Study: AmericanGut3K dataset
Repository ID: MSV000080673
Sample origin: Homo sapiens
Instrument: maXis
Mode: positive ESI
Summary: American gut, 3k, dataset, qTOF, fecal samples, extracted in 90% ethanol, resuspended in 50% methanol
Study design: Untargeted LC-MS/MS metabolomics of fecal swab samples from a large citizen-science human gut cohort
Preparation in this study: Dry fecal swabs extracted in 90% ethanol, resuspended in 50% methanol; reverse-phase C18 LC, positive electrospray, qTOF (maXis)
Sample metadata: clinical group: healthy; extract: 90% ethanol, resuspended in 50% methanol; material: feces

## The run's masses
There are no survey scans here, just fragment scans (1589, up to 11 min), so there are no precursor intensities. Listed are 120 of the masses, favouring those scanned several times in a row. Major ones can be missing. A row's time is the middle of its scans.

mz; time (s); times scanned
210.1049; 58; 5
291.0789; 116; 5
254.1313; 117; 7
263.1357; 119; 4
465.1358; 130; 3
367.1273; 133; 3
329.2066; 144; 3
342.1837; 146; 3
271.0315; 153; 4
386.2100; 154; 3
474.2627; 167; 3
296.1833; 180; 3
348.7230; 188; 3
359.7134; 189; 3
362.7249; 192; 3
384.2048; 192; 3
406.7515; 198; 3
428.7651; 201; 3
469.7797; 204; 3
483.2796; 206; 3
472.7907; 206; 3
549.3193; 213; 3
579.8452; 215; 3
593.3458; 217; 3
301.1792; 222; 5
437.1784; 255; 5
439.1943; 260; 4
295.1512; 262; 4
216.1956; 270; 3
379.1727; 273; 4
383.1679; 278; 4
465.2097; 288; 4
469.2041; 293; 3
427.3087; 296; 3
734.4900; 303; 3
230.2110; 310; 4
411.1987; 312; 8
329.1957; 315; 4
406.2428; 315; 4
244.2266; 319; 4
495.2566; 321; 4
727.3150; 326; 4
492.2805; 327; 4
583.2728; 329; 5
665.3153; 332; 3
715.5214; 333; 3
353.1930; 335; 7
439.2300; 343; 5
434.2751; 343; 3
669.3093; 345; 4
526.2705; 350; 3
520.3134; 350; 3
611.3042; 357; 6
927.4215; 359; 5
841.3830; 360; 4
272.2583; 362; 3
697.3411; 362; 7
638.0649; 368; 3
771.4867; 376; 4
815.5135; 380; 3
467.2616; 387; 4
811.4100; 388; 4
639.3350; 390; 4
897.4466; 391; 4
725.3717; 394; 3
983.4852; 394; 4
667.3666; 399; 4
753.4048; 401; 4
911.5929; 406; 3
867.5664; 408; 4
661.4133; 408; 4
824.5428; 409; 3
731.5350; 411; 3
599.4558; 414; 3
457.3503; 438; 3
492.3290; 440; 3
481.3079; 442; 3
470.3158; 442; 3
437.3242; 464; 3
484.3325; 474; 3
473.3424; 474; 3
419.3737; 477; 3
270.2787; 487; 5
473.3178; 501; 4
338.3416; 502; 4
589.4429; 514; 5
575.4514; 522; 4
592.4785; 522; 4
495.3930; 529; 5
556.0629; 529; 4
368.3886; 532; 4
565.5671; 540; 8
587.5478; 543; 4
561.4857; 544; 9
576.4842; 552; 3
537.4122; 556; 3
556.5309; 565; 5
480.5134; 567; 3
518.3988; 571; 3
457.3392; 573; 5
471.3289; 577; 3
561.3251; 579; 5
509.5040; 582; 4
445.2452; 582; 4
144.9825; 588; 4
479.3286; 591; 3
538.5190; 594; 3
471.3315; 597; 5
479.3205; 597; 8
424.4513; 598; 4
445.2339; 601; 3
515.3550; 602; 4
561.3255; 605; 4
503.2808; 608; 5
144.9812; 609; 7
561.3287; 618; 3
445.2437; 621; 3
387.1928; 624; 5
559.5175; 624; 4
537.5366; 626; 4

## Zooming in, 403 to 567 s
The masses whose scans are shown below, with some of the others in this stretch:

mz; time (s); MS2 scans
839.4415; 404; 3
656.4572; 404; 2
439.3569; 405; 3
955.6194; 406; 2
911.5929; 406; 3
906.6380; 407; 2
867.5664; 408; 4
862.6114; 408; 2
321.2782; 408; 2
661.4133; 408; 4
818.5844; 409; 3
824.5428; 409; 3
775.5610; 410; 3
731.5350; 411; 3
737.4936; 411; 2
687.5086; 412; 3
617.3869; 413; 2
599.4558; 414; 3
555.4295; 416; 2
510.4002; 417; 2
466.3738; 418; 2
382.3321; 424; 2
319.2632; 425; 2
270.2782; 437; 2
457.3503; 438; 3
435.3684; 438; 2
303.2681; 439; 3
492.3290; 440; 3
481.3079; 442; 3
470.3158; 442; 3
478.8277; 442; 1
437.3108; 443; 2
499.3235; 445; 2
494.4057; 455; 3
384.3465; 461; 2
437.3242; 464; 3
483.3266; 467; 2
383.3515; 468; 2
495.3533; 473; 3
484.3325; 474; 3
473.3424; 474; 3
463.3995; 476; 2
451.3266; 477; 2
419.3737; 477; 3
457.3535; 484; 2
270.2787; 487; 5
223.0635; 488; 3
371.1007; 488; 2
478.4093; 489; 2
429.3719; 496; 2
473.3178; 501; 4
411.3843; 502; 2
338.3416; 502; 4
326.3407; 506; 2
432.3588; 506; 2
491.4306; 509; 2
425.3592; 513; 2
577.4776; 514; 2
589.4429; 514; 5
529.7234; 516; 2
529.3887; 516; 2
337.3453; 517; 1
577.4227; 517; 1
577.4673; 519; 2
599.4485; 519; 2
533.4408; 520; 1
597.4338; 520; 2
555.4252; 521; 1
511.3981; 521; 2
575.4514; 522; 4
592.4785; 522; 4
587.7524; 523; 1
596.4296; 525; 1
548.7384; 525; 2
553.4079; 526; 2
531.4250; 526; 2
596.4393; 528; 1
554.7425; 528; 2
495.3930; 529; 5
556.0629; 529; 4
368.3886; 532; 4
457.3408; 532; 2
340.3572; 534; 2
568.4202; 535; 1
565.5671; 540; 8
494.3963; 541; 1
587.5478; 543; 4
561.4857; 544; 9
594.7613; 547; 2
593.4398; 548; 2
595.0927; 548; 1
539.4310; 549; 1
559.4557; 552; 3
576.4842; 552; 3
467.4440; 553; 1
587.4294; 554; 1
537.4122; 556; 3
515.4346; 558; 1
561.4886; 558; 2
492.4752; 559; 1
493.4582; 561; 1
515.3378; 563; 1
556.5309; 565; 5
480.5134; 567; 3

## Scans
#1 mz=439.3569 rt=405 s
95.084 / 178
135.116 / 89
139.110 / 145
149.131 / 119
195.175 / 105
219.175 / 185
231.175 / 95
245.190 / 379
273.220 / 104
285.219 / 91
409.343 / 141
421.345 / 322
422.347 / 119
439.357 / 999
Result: The ion is C30H47O2+. Estimated probability 1.00.
Assigned peaks:
- m/z 135.116 C10H15+
- m/z 139.110 C9H15O+
- m/z 149.131 C11H17+
- m/z 195.175 C13H23O+
- m/z 219.175 C15H23O+
- m/z 231.175 C16H23O+
- m/z 245.190 C17H25O+
- m/z 273.220 C19H29O+
- m/z 285.219 C20H29O+
- m/z 409.343 C29H45O+
- m/z 421.345 C30H45O+
- m/z 439.357 precursor

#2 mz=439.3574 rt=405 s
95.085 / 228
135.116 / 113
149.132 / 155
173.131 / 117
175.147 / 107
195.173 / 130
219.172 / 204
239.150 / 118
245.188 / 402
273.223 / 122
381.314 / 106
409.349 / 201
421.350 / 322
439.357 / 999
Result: The ion is C30H47O2+. Estimated probability 1.00.
Assigned peaks:
- m/z 95.085 C7H11+
- m/z 135.116 C10H15+
- m/z 149.132 C11H17+
- m/z 173.131 C13H17+
- m/z 175.147 C13H19+
- m/z 195.173 C13H23O+
- m/z 245.188 C17H25O+
- m/z 381.314 C27H41O+
- m/z 439.357 precursor

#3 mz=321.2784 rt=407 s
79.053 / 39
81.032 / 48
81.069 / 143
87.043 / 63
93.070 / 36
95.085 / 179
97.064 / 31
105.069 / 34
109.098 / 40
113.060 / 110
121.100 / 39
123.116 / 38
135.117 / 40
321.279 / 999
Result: The ion is C21H37O2+. Estimated probability 1.00.
Assigned peaks:
- m/z 79.053 C6H7+
- m/z 81.069 C6H9+
- m/z 93.070 C7H9+
- m/z 95.085 C7H11+
- m/z 97.064 C6H9O+
- m/z 113.060 C6H9O2+
- m/z 121.100 C9H13+
- m/z 123.116 C9H15+
- m/z 135.117 C10H15+
- m/z 321.279 precursor

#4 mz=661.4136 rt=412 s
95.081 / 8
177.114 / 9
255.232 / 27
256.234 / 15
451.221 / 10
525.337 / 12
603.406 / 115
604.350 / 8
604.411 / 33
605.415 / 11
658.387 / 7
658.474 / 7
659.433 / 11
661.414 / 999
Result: Ion C32H62NaO12+, likely [M+Na]+ of C32H62O12; structure open. Estimated probability 0.91.
Assigned peaks:
- m/z 255.232 C16H31O2+
- m/z 525.337 C27H50NaO8+
- m/z 661.414 precursor
Chance of each structure for C32H62O12 [M+Na]+:
- CCCCCCCCCCCCCC(=O)OCCOCCOCCOCCOCCOCCOCCOCCOCC(=O)O (in silico): 0.23
- not listed: 0.77

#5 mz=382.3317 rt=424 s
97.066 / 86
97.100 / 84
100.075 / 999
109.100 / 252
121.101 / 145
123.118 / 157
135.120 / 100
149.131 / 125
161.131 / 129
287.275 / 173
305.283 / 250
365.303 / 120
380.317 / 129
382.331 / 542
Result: The ion is C23H44NO3+. Estimated probability 0.99.
Assigned peaks:
- m/z 97.100 C7H13+
- m/z 100.075 C5H10NO+
- m/z 109.100 C8H13+
- m/z 121.101 C9H13+
- m/z 123.118 C9H15+
- m/z 149.131 C11H17+
- m/z 287.275 C21H35+
- m/z 305.283 C21H37O+
- m/z 365.303 C23H41O3+
- m/z 382.331 precursor

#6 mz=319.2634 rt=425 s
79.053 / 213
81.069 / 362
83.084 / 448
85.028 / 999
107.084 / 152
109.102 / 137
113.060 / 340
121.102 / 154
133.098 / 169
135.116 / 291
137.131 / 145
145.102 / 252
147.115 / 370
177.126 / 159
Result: The ion is C21H35O2+. Estimated probability 0.99.
Assigned peaks:
- m/z 81.069 C6H9+
- m/z 83.084 C6H11+
- m/z 85.028 C4H5O2+
- m/z 107.084 C8H11+
- m/z 113.060 C6H9O2+
- m/z 121.102 C9H13+
- m/z 135.116 C10H15+
- m/z 177.126 C12H17O+

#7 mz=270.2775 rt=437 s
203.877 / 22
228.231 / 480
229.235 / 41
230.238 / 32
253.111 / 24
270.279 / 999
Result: Ion C17H36NO+, likely [M+H]+ of C17H35NO; structure open. Estimated probability 0.91. Class: Fatty Acyls.
Assigned peaks:
- m/z 228.231 C14H30NO+
- m/z 270.279 precursor

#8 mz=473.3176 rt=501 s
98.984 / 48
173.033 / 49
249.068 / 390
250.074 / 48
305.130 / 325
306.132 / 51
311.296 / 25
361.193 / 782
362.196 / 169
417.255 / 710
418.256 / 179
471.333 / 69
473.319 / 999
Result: Ion C29H46O3P+, likely [M+H]+ of C29H45O3P; structure open. Estimated probability 0.92. Class: Benzene and substituted derivatives.
Assigned peaks:
- m/z 249.068 C13H14O3P+
- m/z 305.130 C17H22O3P+
- m/z 361.193 C21H30O3P+
- m/z 417.255 C25H38O3P+
- m/z 473.319 precursor
Chance of each structure for C29H45O3P [M+H]+:
- CC(C)(C)c1ccc(OP(C)(=O)Oc2ccc(C(C)(C)C)cc2C(C)(C)C)c(C(C)(C)C)c1: 0.25
- bis(2,4-ditert-butylphenyl) methyl phosphite, COP(Oc1ccc(C(C)(C)C)cc1C(C)(C)C)Oc1ccc(C(C)(C)C)cc1C(C)(C)C: 0.14
- Cc1cc(C(C)(C)C)c(OP(O)Oc2ccc(C(C)(C)C)cc2C(C)(C)C)c(C(C)(C)C)c1: 0.11
- not listed: 0.50

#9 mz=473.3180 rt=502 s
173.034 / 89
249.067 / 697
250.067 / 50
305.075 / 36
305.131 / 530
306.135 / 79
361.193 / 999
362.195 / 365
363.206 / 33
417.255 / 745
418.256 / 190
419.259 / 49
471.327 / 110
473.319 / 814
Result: Ion C29H46O3P+, likely [M+H]+ of C29H45O3P; structure open. Estimated probability 0.92. Class: Benzene and substituted derivatives.
Assigned peaks:
- m/z 249.067 C13H14O3P+
- m/z 305.131 C17H22O3P+
- m/z 361.193 C21H30O3P+
- m/z 417.255 C25H38O3P+
- m/z 473.319 precursor
Chance of each structure for C29H45O3P [M+H]+:
- CC(C)(C)c1ccc(OP(C)(=O)Oc2ccc(C(C)(C)C)cc2C(C)(C)C)c(C(C)(C)C)c1: 0.25
- bis(2,4-ditert-butylphenyl) methyl phosphite, COP(Oc1ccc(C(C)(C)C)cc1C(C)(C)C)Oc1ccc(C(C)(C)C)cc1C(C)(C)C: 0.14
- Cc1cc(C(C)(C)C)c(OP(O)Oc2ccc(C(C)(C)C)cc2C(C)(C)C)c(C(C)(C)C)c1: 0.11
- not listed: 0.50

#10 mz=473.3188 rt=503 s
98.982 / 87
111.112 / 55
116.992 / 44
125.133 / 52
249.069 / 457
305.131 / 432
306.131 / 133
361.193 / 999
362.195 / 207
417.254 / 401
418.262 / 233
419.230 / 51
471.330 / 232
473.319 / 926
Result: Ion C29H46O3P+, likely [M+H]+ of C29H45O3P; structure open. Estimated probability 0.90. Class: Benzene and substituted derivatives.
Assigned peaks:
- m/z 125.133 C9H17+
- m/z 305.131 C17H22O3P+
- m/z 361.193 C21H30O3P+
- m/z 417.254 C25H38O3P+
- m/z 418.262 C25H39O3P+•
- m/z 473.319 precursor
Chance of each structure for C29H45O3P [M+H]+:
- CC(C)(C)c1ccc(OP(C)(=O)Oc2ccc(C(C)(C)C)cc2C(C)(C)C)c(C(C)(C)C)c1: 0.25
- bis(2,4-ditert-butylphenyl) methyl phosphite, COP(Oc1ccc(C(C)(C)C)cc1C(C)(C)C)Oc1ccc(C(C)(C)C)cc1C(C)(C)C: 0.14
- Cc1cc(C(C)(C)C)c(OP(O)Oc2ccc(C(C)(C)C)cc2C(C)(C)C)c(C(C)(C)C)c1: 0.11
- not listed: 0.50

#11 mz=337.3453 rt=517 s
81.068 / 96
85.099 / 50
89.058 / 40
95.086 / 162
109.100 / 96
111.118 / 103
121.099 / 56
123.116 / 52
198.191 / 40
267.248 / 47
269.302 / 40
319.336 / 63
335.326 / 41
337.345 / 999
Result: Ion formula probably C23H45O+. A better scan would help confirm this.

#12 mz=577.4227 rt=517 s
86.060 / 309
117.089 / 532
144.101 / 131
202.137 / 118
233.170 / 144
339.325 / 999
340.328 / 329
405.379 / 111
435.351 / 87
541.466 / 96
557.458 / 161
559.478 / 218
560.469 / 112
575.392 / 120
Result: Ion formula probably C33H62KO5+. Another ion of the same compound would help confirm this. Much of the strong signal is not assigned to this ion.

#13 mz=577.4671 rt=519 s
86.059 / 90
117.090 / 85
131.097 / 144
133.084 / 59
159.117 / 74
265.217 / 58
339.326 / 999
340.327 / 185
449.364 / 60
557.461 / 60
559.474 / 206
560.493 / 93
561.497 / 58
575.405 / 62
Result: Ion formula probably C32H65O8+. Estimated probability 0.63.
Assigned peaks:
- m/z 117.090 C6H13O2+
- m/z 159.117 C12H15+
- m/z 265.217 C17H29O2+
- m/z 339.326 C22H43O2+
Chance of each structure for C32H64O8 [M+H]+:
- CCCCCCCCCCCCCCCCCC(=O)OCCCCOCCOCCOCCOCCOCCO: 0.18
- not listed: 0.82

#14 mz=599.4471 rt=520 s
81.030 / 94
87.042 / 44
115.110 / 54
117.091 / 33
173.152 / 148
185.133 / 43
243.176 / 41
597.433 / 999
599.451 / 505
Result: Ion formula probably C32H64NaO8+. Another ion of the same compound would help confirm this.

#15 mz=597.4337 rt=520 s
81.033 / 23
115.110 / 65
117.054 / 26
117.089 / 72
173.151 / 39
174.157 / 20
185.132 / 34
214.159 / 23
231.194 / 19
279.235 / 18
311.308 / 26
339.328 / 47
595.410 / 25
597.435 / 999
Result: Ion formula probably C32H62NaO8+. Another ion of the same compound would help confirm this.

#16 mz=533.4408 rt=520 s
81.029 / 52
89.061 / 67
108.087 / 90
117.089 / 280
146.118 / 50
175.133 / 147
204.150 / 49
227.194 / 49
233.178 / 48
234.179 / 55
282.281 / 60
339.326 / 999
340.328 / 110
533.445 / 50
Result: Ion C30H61O7+, likely [M+H]+ of C30H60O7; structure open. A better scan would help confirm this. Estimated probability 0.92.
Assigned peaks:
- m/z 175.133 C9H19O3+
- m/z 339.326 C22H43O2+
- m/z 533.445 precursor
Chance of each structure for C30H60O7 [M+H]+:
- CCCCCCCCCCCCCCCCCCCC(=O)OCCOCCOCCOCCOCCO (in silico): 0.13
- not listed: 0.87

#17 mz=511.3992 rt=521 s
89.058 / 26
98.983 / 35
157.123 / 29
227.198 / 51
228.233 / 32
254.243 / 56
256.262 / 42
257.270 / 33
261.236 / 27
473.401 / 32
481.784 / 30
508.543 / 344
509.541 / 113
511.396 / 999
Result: Ion formula probably C28H56NaO6+. A better scan would help confirm this.

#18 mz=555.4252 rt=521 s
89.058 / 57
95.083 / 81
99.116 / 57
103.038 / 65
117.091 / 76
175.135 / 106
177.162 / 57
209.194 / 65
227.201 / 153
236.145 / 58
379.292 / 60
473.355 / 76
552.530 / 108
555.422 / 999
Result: Appears at about the same time as scan 16, and together they fit one molecule, C30H60O7, as [M+H]+ there and [M+Na]+ here. The ion is then C30H60NaO7+.

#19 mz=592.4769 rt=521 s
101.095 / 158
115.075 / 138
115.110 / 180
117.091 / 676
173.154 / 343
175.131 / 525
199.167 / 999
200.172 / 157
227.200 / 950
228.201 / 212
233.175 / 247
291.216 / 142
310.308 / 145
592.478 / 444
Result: Ion formula probably C32H66NO8+. A better scan would help confirm this. Estimated probability 0.81.
Assigned peaks:
- m/z 115.075 C6H11O2+
- m/z 117.091 C6H13O2+
- m/z 173.154 C10H21O2+
- m/z 227.200 C14H27O2+
- m/z 233.175 C12H25O4+
- m/z 291.216 C15H31O5+
- m/z 310.308 C20H40NO+
- m/z 592.478 precursor

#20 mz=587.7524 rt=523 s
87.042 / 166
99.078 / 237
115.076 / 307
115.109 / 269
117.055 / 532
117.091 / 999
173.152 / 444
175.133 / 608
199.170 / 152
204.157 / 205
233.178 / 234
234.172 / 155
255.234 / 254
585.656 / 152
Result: Low-mass fragments fit 117.055 C5H9O3+, 115.076 C6H11O2+.

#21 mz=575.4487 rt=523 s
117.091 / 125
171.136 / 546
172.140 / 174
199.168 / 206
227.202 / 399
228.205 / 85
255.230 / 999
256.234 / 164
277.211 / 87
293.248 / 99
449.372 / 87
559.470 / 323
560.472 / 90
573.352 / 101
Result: The ion is C32H63O8+. A better scan would help confirm this.

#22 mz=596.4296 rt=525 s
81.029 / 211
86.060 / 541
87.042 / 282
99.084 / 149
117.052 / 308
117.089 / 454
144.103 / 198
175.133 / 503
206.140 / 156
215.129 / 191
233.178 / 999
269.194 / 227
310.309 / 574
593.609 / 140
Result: Low-mass fragments fit 86.060 C4H8NO+.

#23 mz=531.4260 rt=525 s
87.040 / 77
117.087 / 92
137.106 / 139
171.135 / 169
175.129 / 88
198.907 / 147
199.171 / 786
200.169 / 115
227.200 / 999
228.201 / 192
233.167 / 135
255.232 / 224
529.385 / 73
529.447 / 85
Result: The ion is C30H59O7+. A better scan would help confirm this.

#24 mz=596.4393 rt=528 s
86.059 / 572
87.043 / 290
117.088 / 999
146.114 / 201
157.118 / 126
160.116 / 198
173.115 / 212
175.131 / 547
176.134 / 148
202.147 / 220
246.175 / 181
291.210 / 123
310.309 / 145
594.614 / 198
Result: Low-mass fragments fit 87.043 C4H7O2+, 86.059 C4H8NO+.

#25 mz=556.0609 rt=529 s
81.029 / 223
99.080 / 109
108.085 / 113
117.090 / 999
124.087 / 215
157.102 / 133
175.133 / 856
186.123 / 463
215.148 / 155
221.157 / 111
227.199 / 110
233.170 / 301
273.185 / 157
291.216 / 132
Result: Unknown.

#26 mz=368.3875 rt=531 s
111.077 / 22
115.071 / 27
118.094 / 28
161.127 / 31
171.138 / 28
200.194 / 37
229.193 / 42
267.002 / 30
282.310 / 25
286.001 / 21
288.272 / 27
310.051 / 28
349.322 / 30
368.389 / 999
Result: Ion formula probably C24H50NO+. A better scan would help confirm this.

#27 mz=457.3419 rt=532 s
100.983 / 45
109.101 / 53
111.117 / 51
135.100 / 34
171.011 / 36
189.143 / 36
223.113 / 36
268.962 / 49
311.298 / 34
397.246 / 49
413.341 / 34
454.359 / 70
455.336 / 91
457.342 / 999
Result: Ion formula probably C28H45N2O3+. A better scan would help confirm this.

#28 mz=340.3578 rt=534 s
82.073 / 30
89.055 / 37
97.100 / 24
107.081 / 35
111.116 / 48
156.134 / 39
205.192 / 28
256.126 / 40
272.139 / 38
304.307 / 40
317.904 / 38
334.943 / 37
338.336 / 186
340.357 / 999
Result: Ion formula probably C22H46NO+. A better scan would help confirm this.

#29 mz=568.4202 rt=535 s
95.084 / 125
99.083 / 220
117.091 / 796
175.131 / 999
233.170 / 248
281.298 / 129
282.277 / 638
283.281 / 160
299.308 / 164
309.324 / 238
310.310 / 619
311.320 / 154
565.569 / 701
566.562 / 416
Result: Ion formula probably C32H58NO7+. A better scan would help confirm this. Much of the strong signal is not assigned to this ion.

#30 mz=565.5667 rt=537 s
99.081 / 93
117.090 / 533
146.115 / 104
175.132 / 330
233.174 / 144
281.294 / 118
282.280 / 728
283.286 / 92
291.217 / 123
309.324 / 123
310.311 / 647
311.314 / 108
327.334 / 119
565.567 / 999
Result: [M+H]+ of C36H72N2O2; probably N-[2-(hexadecanoylamino)ethyl]octadecanamide, CCCCCCCCCCCCCCCCCC(=O)NCCNC(=O)CCCCCCCCCCCCCCC or a near isomer. Estimated probability 0.76. Class: Fatty Acyls.
Assigned peaks:
- m/z 99.081 C6H11O+
- m/z 117.090 C6H13O2+
- m/z 281.294 C18H37N2+
- m/z 282.280 C18H36NO+
- m/z 310.311 C20H40NO+
- m/z 327.334 C20H43N2O+
- m/z 565.567 precursor

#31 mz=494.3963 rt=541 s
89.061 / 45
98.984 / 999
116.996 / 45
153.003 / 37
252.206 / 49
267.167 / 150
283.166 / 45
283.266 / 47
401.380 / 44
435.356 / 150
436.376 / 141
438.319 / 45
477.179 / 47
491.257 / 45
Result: Ion formula probably C26H57NO5P+. A better scan would help confirm this. Estimated probability 0.74.
Assigned peaks:
- m/z 98.984 H4O4P+
- m/z 283.166 C12H28O5P+

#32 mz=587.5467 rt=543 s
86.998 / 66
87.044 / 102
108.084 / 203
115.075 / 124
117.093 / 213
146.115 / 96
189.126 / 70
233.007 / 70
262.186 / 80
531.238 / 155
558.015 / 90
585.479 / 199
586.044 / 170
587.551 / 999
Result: Elutes with scan 30, and the two masses fit one molecule, C36H72N2O2, as [M+H]+ there and [M+Na]+ here. The ion is then C36H72N2NaO2+.

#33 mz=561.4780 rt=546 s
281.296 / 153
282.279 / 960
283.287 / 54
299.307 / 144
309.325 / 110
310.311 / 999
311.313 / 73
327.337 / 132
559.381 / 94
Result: Ranked ion formulas (unconfirmed): C38H61N2O+, score 0.58. Top candidate: [M+H]+ of C38H60N2O. Assuming C38H61N2O+: assigned product ions: 327.337 C20H43N2O+, 310.311 C20H40NO+, 309.325 C20H41N2+, 299.307 C18H39N2O+, 282.279 C18H36NO+, 281.296 C18H37N2+.

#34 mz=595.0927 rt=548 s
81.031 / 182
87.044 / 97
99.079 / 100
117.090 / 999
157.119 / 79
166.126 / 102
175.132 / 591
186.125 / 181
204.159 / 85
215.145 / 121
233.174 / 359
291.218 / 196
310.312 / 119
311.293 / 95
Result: Low-mass fragments fit 87.044 C4H7O2+.

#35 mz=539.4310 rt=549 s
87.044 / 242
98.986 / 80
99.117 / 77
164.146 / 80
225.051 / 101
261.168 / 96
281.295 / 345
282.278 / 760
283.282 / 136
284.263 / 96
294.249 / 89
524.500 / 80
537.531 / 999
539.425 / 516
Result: Low-mass fragments fit 99.117 C7H15+, 87.044 C4H7O2+.

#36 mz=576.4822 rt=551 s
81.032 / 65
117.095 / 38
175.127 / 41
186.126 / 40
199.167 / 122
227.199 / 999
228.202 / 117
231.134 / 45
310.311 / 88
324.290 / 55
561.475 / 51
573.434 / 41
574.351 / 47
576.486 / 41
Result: Ion formula probably C32H66NO7+. Estimated probability 0.60.
Assigned peaks:
- m/z 186.126 C13H16N+
- m/z 227.199 C14H27O2+
- m/z 310.311 C20H40NO+
- m/z 576.486 precursor

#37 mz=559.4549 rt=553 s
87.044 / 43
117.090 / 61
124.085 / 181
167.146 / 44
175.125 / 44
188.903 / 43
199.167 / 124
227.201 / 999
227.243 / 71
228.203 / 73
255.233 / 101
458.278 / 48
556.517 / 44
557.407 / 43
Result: Ion formula probably C32H63O7+. Estimated probability 0.72.
Assigned peaks:
- m/z 87.044 C4H7O2+
- m/z 117.090 C6H13O2+
- m/z 227.201 C14H27O2+
- m/z 255.233 C16H31O2+
Chance of each structure for C32H62O7 [M+H]+:
- CCCCCCCCCCCC(=O)OCCOCCOCCOCCOC(=O)CCCCCCCCCCC: 0.17
- not listed: 0.83

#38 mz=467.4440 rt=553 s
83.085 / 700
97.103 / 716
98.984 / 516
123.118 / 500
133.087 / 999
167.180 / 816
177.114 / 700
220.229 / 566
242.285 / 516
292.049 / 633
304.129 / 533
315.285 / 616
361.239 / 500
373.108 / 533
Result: Ion formula probably C30H59O3+. A better scan would help confirm this.

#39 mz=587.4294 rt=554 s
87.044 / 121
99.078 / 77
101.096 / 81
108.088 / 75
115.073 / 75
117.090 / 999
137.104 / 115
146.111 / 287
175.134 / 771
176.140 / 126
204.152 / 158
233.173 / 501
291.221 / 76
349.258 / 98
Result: Ion formula probably C36H59O6+. A better scan would help confirm this.

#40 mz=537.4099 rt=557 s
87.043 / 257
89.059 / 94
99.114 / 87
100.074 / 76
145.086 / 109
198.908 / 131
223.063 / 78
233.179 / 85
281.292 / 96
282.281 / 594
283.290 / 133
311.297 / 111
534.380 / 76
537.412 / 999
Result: Ion formula probably C30H58NaO6+. Another ion of the same compound would help confirm this.

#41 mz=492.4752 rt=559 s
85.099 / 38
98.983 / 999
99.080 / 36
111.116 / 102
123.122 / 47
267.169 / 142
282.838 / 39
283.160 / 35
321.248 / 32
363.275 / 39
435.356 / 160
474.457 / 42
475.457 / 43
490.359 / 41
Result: The ion is C32H62NO2+. A better scan would help confirm this. Much of the strong signal is not assigned to this ion.

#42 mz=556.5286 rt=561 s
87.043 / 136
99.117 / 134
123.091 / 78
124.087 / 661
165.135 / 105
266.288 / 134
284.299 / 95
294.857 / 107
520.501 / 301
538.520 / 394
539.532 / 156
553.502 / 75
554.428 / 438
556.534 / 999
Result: Low-mass fragments fit 123.091 C7H11N2+, 99.117 C7H15+, 87.043 C4H7O2+.

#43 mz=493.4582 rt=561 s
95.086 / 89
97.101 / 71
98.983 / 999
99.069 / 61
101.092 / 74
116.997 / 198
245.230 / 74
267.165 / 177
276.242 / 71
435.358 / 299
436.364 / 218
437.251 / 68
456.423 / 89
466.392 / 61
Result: Low-mass fragments fit 97.101 C7H13+, 95.086 C7H11+.

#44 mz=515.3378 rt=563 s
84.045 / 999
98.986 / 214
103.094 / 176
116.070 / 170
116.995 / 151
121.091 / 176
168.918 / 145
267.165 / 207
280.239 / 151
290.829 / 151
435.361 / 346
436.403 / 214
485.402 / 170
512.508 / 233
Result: Low-mass fragments fit 116.070 C5H10NO2+, 84.045 C4H6NO+. Possible markers: 84.045 (glutamate or glutamine fragment).

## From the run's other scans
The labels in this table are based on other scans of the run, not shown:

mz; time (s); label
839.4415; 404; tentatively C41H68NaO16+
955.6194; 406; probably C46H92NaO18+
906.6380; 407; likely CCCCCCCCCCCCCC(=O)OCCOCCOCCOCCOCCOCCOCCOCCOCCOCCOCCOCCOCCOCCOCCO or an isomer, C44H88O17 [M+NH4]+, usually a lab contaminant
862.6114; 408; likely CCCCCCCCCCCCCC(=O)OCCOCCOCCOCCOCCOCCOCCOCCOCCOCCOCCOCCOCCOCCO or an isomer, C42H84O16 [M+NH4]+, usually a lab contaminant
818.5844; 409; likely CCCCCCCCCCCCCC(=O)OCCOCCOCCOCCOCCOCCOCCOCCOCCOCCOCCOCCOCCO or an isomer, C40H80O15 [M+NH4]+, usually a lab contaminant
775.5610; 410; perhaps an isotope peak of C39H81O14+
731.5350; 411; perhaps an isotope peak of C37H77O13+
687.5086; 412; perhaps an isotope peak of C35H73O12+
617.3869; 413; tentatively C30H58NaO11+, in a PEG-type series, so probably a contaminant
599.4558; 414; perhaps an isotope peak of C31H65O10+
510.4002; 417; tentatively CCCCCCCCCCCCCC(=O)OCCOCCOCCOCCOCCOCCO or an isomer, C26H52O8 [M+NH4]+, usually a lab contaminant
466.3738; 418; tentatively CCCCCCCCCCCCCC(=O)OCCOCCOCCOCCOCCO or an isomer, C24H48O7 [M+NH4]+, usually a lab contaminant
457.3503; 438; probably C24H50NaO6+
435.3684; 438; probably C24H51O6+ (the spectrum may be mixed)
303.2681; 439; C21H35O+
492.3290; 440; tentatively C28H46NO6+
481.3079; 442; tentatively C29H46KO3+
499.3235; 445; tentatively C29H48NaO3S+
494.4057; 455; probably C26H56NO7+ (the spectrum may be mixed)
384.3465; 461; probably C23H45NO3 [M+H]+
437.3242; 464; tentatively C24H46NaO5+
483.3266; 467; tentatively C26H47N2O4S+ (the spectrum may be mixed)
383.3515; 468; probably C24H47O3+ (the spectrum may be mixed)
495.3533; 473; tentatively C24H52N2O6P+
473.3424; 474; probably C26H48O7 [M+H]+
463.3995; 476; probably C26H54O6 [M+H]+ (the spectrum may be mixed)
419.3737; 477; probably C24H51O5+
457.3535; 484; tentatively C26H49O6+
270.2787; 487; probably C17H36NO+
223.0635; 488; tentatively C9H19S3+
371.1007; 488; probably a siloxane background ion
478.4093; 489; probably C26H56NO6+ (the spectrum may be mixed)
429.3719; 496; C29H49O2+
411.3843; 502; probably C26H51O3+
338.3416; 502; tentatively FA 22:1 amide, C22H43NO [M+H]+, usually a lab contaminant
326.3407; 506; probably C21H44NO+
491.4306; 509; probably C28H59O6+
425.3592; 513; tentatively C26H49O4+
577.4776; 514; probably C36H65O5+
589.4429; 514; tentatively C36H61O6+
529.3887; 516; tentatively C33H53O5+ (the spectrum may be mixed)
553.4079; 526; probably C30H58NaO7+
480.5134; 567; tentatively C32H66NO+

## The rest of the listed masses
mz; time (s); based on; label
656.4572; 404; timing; probably [M+NH4]+ of the molecule that gives 661.4133 (C32H62O12), in a PEG-type series, so probably a contaminant
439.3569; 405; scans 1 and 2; C30H47O2+
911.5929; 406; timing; probably [M+Na]+ of the molecule that gives 906.6380 (C44H88O17), usually a lab contaminant
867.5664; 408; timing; probably [M+Na]+ of the molecule that gives 862.6114 (C42H84O16), usually a lab contaminant
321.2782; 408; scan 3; C21H37O2+
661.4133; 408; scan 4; probably C32H62O12 [M+Na]+, in a PEG-type series, so probably a contaminant
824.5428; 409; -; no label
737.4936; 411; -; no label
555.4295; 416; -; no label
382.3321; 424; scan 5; C23H44NO3+
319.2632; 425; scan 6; C21H35O2+
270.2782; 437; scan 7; probably C17H35NO [M+H]+
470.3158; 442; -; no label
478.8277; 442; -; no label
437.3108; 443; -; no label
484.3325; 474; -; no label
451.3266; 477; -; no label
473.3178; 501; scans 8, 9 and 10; probably C29H45O3P [M+H]+
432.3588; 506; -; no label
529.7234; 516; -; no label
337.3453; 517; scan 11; tentatively C23H45O+
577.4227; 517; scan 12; tentatively C33H62KO5+ (the spectrum may be mixed)
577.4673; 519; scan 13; tentatively C32H65O8+
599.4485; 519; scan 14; tentatively C32H64NaO8+
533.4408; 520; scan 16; probably C30H60O7 [M+H]+
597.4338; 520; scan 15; tentatively C32H62NaO8+
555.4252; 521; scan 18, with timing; probably [M+Na]+ of the molecule that gives 533.4408 (C30H60O7)
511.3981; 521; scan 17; tentatively C28H56NaO6+
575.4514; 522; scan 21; probably C32H63O8+
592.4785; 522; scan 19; tentatively C32H66NO8+
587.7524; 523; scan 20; no label
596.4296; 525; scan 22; no label
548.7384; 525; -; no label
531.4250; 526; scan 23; probably C30H59O7+
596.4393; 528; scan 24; no label
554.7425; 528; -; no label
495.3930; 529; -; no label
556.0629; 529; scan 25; no label
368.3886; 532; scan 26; tentatively C24H50NO+
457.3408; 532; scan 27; tentatively C28H45N2O3+
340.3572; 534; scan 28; tentatively C22H46NO+
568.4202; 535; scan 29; tentatively C32H58NO7+ (the spectrum may be mixed)
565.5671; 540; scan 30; likely N-[2-(hexadecanoylamino)ethyl]octadecanamide or an isomer, C36H72N2O2 [M+H]+, usually a lab contaminant
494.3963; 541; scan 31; tentatively C26H57NO5P+
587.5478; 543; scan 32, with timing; probably [M+Na]+ of the molecule that gives 565.5671 (likely N-[2-(hexadecanoylamino)ethyl]octadecanamide or an isomer), usually a lab contaminant
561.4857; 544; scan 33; no label
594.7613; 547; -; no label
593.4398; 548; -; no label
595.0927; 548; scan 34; no label
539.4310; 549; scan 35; no label
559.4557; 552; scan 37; tentatively C32H63O7+
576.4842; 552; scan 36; tentatively C32H66NO7+
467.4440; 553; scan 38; tentatively C30H59O3+
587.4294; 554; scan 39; tentatively C36H59O6+
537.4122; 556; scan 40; tentatively C30H58NaO6+
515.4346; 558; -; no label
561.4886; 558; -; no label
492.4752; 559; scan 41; probably C32H62NO2+ (the spectrum may be mixed)
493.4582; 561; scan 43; no label
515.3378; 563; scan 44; no label
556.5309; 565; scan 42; no label

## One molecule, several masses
- At 407 s, 2 masses probably come from one molecule, likely CCCCCCCCCCCCCC(=O)OCCOCCOCCOCCOCCOCCOCCOCCOCCOCCOCCOCCOCCOCCOCCO or an isomer (C44H88O17), usually a lab contaminant: 906.6380 [M+NH4]+ and 911.5929 [M+Na]+.
- At 408 s, 2 masses probably come from one molecule, likely CCCCCCCCCCCCCC(=O)OCCOCCOCCOCCOCCOCCOCCOCCOCCOCCOCCOCCOCCOCCO or an isomer (C42H84O16), usually a lab contaminant: 862.6114 [M+NH4]+ and 867.5664 [M+Na]+.
- At 408 s, 2 masses probably come from one molecule, C32H62O12, in a PEG-type series, so probably a contaminant: 661.4133 [M+Na]+ and 656.4572 [M+NH4]+.
- At 520 s, 2 masses probably come from one molecule, C30H60O7: 533.4408 [M+H]+ and 555.4252 [M+Na]+.
- At 540 s, 2 masses probably come from one molecule, likely N-[2-(hexadecanoylamino)ethyl]octadecanamide or an isomer (C36H72N2O2), usually a lab contaminant: 565.5671 [M+H]+ and 587.5478 [M+Na]+.